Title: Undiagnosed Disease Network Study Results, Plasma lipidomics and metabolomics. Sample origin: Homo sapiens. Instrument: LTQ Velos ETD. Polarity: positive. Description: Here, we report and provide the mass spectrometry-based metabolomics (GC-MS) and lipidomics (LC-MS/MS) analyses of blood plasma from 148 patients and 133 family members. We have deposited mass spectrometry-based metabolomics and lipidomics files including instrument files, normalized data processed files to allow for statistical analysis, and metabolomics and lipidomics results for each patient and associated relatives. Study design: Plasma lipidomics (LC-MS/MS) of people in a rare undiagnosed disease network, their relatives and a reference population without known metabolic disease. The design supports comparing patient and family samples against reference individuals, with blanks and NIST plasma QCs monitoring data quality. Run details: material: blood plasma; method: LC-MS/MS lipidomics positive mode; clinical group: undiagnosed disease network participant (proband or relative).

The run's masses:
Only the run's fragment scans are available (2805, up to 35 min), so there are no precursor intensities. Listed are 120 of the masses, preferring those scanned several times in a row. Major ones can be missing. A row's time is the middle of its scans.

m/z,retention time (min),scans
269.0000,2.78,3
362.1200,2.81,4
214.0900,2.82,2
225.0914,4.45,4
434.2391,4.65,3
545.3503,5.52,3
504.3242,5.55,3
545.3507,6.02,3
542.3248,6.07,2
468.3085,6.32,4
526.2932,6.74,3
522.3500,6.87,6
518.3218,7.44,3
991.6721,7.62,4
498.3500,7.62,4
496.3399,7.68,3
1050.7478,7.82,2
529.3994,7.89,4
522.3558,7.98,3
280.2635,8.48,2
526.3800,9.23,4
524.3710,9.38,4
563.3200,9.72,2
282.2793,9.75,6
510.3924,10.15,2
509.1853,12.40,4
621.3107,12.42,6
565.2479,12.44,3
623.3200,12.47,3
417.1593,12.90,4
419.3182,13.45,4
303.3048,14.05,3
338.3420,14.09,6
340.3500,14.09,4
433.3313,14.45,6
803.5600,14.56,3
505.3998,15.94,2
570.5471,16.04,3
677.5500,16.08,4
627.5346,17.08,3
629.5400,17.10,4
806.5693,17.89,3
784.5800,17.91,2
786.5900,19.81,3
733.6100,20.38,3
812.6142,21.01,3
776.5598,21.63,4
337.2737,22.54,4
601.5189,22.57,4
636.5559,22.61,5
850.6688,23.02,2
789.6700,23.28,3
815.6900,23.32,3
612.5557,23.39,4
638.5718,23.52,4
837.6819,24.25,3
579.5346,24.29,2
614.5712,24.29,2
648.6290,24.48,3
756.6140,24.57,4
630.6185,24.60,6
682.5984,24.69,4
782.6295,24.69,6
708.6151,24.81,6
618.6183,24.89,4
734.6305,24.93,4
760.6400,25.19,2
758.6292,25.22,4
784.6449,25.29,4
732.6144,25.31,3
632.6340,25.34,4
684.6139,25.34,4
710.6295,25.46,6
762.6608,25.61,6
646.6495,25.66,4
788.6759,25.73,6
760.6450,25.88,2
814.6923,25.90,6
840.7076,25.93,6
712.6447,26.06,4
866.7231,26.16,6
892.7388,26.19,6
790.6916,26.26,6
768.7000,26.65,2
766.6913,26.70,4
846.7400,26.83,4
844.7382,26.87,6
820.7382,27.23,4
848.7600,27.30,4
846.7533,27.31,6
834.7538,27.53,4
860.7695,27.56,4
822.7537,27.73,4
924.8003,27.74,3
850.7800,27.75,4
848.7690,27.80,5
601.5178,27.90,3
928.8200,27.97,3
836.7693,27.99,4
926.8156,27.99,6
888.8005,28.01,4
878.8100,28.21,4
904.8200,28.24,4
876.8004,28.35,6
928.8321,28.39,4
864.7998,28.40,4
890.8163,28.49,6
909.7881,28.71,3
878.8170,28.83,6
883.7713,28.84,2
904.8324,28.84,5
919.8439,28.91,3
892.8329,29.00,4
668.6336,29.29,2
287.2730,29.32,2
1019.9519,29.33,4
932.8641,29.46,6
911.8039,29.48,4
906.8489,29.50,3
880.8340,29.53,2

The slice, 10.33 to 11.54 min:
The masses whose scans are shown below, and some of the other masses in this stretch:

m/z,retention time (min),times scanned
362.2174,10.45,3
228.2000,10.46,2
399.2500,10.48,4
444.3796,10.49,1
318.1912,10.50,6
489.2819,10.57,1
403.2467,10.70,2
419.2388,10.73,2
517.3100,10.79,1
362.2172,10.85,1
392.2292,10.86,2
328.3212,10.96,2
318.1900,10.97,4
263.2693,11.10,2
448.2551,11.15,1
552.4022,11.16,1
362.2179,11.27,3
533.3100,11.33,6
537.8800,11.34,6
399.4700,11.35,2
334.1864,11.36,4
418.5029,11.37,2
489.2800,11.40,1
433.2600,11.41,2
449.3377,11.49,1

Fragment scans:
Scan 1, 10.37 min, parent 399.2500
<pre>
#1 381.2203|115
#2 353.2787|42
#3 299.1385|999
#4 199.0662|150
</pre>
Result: Composition C18H40O7P+; not identified further. This scan alone may not settle the call. Some main peaks are unassigned, so the spectrum may be mixed.

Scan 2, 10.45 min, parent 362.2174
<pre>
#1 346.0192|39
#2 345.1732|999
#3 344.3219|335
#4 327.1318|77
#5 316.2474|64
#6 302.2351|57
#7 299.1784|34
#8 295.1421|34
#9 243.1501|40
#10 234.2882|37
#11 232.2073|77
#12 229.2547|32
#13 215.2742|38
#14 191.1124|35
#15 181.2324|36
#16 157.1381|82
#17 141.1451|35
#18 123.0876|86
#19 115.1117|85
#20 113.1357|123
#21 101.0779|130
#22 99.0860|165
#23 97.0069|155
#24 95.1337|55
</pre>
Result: Composition C17H32NO7+; not identified further. This scan alone may not settle the call.

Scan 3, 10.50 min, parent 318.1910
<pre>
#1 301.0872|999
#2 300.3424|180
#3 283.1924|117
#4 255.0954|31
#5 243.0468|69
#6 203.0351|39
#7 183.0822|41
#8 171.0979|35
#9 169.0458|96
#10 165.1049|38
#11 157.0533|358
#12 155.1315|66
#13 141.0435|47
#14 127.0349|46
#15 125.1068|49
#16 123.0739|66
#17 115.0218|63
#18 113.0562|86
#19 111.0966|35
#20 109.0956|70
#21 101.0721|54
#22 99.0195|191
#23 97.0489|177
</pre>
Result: Composition C15H28NO6+; not identified further. This scan alone may not settle the call. Some main peaks are unassigned, so the spectrum may be mixed.

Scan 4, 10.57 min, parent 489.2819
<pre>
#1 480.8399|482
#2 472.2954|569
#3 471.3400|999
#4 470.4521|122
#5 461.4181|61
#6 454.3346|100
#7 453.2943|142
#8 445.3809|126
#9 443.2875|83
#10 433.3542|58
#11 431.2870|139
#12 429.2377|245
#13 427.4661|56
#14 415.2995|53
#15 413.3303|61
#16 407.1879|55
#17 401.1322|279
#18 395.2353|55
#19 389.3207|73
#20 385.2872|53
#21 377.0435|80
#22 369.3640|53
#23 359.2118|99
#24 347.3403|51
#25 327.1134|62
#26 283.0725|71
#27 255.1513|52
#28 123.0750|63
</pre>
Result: Tentative composition C26H42NaO7+. This scan alone may not settle the call.

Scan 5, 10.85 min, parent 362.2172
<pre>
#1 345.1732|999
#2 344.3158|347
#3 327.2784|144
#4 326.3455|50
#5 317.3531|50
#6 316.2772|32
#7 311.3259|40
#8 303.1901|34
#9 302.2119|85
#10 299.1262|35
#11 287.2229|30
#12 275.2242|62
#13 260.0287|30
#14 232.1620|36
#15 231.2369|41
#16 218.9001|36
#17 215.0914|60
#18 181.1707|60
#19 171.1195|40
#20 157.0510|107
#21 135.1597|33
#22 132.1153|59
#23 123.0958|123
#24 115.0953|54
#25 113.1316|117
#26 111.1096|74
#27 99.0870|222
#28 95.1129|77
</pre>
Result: Composition C17H32NO7+; not identified further. This scan alone may not settle the call.

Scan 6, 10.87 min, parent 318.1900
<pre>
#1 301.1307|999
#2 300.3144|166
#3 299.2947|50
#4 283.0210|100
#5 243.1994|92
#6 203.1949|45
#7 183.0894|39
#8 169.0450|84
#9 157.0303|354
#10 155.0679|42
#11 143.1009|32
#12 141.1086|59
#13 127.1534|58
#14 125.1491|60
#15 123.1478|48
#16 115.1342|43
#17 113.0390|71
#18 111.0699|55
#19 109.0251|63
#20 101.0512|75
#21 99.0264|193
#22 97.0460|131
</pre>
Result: Composition C15H28NO6+; not identified further. This scan alone may not settle the call. Some main peaks are unassigned, so the spectrum may be mixed.

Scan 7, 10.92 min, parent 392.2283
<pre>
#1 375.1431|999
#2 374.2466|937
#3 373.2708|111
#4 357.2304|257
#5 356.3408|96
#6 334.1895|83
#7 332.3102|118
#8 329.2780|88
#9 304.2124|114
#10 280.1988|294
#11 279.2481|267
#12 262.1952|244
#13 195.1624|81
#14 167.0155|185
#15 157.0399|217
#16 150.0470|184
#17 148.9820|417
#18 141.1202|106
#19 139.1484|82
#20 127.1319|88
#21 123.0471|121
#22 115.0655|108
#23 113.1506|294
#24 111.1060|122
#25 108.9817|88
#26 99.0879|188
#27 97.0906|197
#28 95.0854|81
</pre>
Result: By mass alone: 139.1484 C10H19+, 95.0854 C7H11+. No confident formula. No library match.

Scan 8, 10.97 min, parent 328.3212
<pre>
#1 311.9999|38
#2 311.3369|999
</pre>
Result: Composition C20H42NO2+; not identified further. Some main peaks are unassigned, so the spectrum may be mixed.

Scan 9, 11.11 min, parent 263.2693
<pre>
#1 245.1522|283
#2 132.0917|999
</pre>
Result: Tentative composition C14H35N2O2+. This scan alone may not settle the call. Some main peaks are unassigned, so the spectrum may be mixed.

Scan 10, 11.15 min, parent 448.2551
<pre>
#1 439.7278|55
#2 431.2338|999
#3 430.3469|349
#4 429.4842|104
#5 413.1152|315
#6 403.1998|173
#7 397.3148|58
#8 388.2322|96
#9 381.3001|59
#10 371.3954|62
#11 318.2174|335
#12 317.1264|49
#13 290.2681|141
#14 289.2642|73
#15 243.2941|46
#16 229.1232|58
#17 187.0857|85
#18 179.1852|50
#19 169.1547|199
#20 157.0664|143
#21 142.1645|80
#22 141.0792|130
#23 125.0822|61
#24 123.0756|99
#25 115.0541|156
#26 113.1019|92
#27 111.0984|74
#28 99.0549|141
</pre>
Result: By mass alone: 125.0822 C5H9N4+, 115.0541 C9H7+, 99.0549 C4H7N2O+. No confident formula. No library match.

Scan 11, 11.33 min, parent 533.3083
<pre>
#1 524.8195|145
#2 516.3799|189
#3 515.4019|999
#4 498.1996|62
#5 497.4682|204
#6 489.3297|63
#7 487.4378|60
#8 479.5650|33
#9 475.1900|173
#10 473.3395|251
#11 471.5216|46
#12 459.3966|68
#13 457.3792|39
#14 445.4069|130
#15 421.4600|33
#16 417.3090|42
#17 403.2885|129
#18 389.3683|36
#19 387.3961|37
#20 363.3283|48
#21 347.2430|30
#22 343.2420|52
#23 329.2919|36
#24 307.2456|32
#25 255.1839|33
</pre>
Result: Tentative composition C28H46NaO8+. This scan alone may not settle the call.

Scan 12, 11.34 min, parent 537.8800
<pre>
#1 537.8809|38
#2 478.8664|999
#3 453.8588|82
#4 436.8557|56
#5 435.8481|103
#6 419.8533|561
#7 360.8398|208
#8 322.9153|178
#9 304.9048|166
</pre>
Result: Likely inorganic or metal-containing ion. Estimated probability 0.80.

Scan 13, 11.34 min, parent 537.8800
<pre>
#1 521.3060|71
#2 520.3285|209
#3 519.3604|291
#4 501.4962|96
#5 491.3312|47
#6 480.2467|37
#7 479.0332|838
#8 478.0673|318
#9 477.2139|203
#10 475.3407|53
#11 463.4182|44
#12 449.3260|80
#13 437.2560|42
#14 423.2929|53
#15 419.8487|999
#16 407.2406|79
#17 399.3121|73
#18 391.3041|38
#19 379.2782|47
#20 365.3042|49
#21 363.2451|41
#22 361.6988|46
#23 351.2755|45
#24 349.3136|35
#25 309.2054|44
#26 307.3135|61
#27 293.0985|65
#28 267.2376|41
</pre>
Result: Likely inorganic or metal-containing ion. This scan alone may not settle the call. Estimated probability 0.78.

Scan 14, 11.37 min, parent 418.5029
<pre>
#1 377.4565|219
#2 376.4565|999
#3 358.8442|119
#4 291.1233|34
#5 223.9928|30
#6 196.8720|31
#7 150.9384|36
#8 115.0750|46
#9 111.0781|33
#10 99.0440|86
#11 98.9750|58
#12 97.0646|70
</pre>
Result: Mass differences fit C3H6 to 376.4565. By mass alone: 99.0440 C5H7O2+, 97.0646 C6H9O+. No confident formula. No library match.

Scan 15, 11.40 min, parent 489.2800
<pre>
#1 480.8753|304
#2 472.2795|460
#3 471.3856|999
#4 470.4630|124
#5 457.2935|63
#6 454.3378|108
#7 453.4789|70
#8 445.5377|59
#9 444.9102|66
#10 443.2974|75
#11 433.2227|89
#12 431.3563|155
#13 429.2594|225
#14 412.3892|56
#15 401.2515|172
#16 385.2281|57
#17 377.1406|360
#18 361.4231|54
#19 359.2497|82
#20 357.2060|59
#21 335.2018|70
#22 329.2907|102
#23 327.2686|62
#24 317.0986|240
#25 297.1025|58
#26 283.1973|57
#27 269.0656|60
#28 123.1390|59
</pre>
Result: Tentative composition C26H42NaO7+. This scan alone may not settle the call.

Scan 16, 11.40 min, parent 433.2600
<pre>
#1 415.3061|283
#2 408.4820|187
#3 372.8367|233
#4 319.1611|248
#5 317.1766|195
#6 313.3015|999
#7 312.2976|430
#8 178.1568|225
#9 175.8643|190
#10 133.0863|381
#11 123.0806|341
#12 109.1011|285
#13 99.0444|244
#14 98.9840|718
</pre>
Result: By mass alone: 133.0863 C6H13O3+, 123.0806 C8H11O+, 109.1011 C8H13+, 99.0444 C5H7O2+. Commonly read as 133.0863 (polyethylene glycol unit), though other structures fit. No confident formula. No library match.

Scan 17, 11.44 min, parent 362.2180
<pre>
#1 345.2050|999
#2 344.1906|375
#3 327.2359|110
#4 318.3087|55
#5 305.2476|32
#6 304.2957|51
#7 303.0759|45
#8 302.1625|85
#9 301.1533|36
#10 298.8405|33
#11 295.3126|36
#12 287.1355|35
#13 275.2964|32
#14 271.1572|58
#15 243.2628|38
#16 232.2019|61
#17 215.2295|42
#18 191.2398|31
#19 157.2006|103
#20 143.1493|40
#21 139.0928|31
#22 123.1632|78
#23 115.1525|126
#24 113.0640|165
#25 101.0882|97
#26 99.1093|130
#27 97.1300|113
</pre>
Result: Tentative composition C17H32NO7+. This scan alone may not settle the call.

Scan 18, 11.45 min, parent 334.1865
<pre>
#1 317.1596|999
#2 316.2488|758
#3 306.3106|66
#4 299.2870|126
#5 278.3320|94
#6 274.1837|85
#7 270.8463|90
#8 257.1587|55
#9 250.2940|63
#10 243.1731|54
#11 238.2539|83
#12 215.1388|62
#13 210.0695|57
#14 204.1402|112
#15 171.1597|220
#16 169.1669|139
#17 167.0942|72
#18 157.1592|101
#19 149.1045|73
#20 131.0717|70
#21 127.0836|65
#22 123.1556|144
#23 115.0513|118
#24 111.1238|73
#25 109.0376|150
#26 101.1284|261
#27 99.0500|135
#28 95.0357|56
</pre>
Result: Mass differences fit NH3 to 317.1596. By mass alone: 157.1592 C10H21O+. No confident formula. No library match.

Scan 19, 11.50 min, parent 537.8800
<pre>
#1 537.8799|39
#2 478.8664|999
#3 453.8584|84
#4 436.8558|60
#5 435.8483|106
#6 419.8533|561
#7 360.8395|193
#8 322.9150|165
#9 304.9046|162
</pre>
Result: Likely inorganic or metal-containing ion. Estimated probability 0.80.

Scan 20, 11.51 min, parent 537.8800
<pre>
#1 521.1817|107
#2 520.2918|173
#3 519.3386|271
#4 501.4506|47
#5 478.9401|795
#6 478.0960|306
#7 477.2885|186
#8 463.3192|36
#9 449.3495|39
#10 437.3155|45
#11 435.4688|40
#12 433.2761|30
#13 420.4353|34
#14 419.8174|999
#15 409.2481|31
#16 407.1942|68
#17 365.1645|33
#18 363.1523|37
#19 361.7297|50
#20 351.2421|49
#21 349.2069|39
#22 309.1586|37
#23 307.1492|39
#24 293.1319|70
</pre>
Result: Likely inorganic or metal-containing ion. This scan alone may not settle the call. Estimated probability 0.78.

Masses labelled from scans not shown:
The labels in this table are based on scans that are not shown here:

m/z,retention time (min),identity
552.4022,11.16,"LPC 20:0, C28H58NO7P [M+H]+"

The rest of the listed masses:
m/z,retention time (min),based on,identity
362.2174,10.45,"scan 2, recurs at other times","probably C17H32NO7+ (perhaps background, or a peak's tail)"
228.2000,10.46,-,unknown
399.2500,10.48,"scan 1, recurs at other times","probably C18H40O7P+ (the spectrum may be mixed) (perhaps background, or a peak's tail)"
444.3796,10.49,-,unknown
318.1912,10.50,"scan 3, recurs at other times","probably C15H28NO6+ (the spectrum may be mixed) (perhaps background, or a peak's tail)"
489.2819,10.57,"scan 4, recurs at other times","tentatively C26H42NaO7+ (perhaps background, or a peak's tail)"
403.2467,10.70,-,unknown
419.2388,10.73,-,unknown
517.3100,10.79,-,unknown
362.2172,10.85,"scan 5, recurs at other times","probably C17H32NO7+ (perhaps background, or a peak's tail)"
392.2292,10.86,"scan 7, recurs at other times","unknown (perhaps background, or a peak's tail)"
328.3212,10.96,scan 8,probably C20H42NO2+ (the spectrum may be mixed)
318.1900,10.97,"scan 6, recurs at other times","probably C15H28NO6+ (the spectrum may be mixed) (perhaps background, or a peak's tail)"
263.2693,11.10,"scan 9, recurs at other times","tentatively C14H35N2O2+ (the spectrum may be mixed) (perhaps background, or a peak's tail)"
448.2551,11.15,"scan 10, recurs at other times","unknown (perhaps background, or a peak's tail)"
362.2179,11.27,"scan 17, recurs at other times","tentatively C17H32NO7+ (perhaps background, or a peak's tail)"
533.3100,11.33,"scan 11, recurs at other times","tentatively C28H46NaO8+ (perhaps background, or a peak's tail)"
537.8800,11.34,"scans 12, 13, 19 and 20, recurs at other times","probably an inorganic or metal-containing ion (perhaps background, or a peak's tail)"
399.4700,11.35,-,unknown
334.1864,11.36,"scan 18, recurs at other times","unknown (perhaps background, or a peak's tail)"
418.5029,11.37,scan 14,unknown
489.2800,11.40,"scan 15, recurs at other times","tentatively C26H42NaO7+ (perhaps background, or a peak's tail)"
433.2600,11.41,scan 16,unknown
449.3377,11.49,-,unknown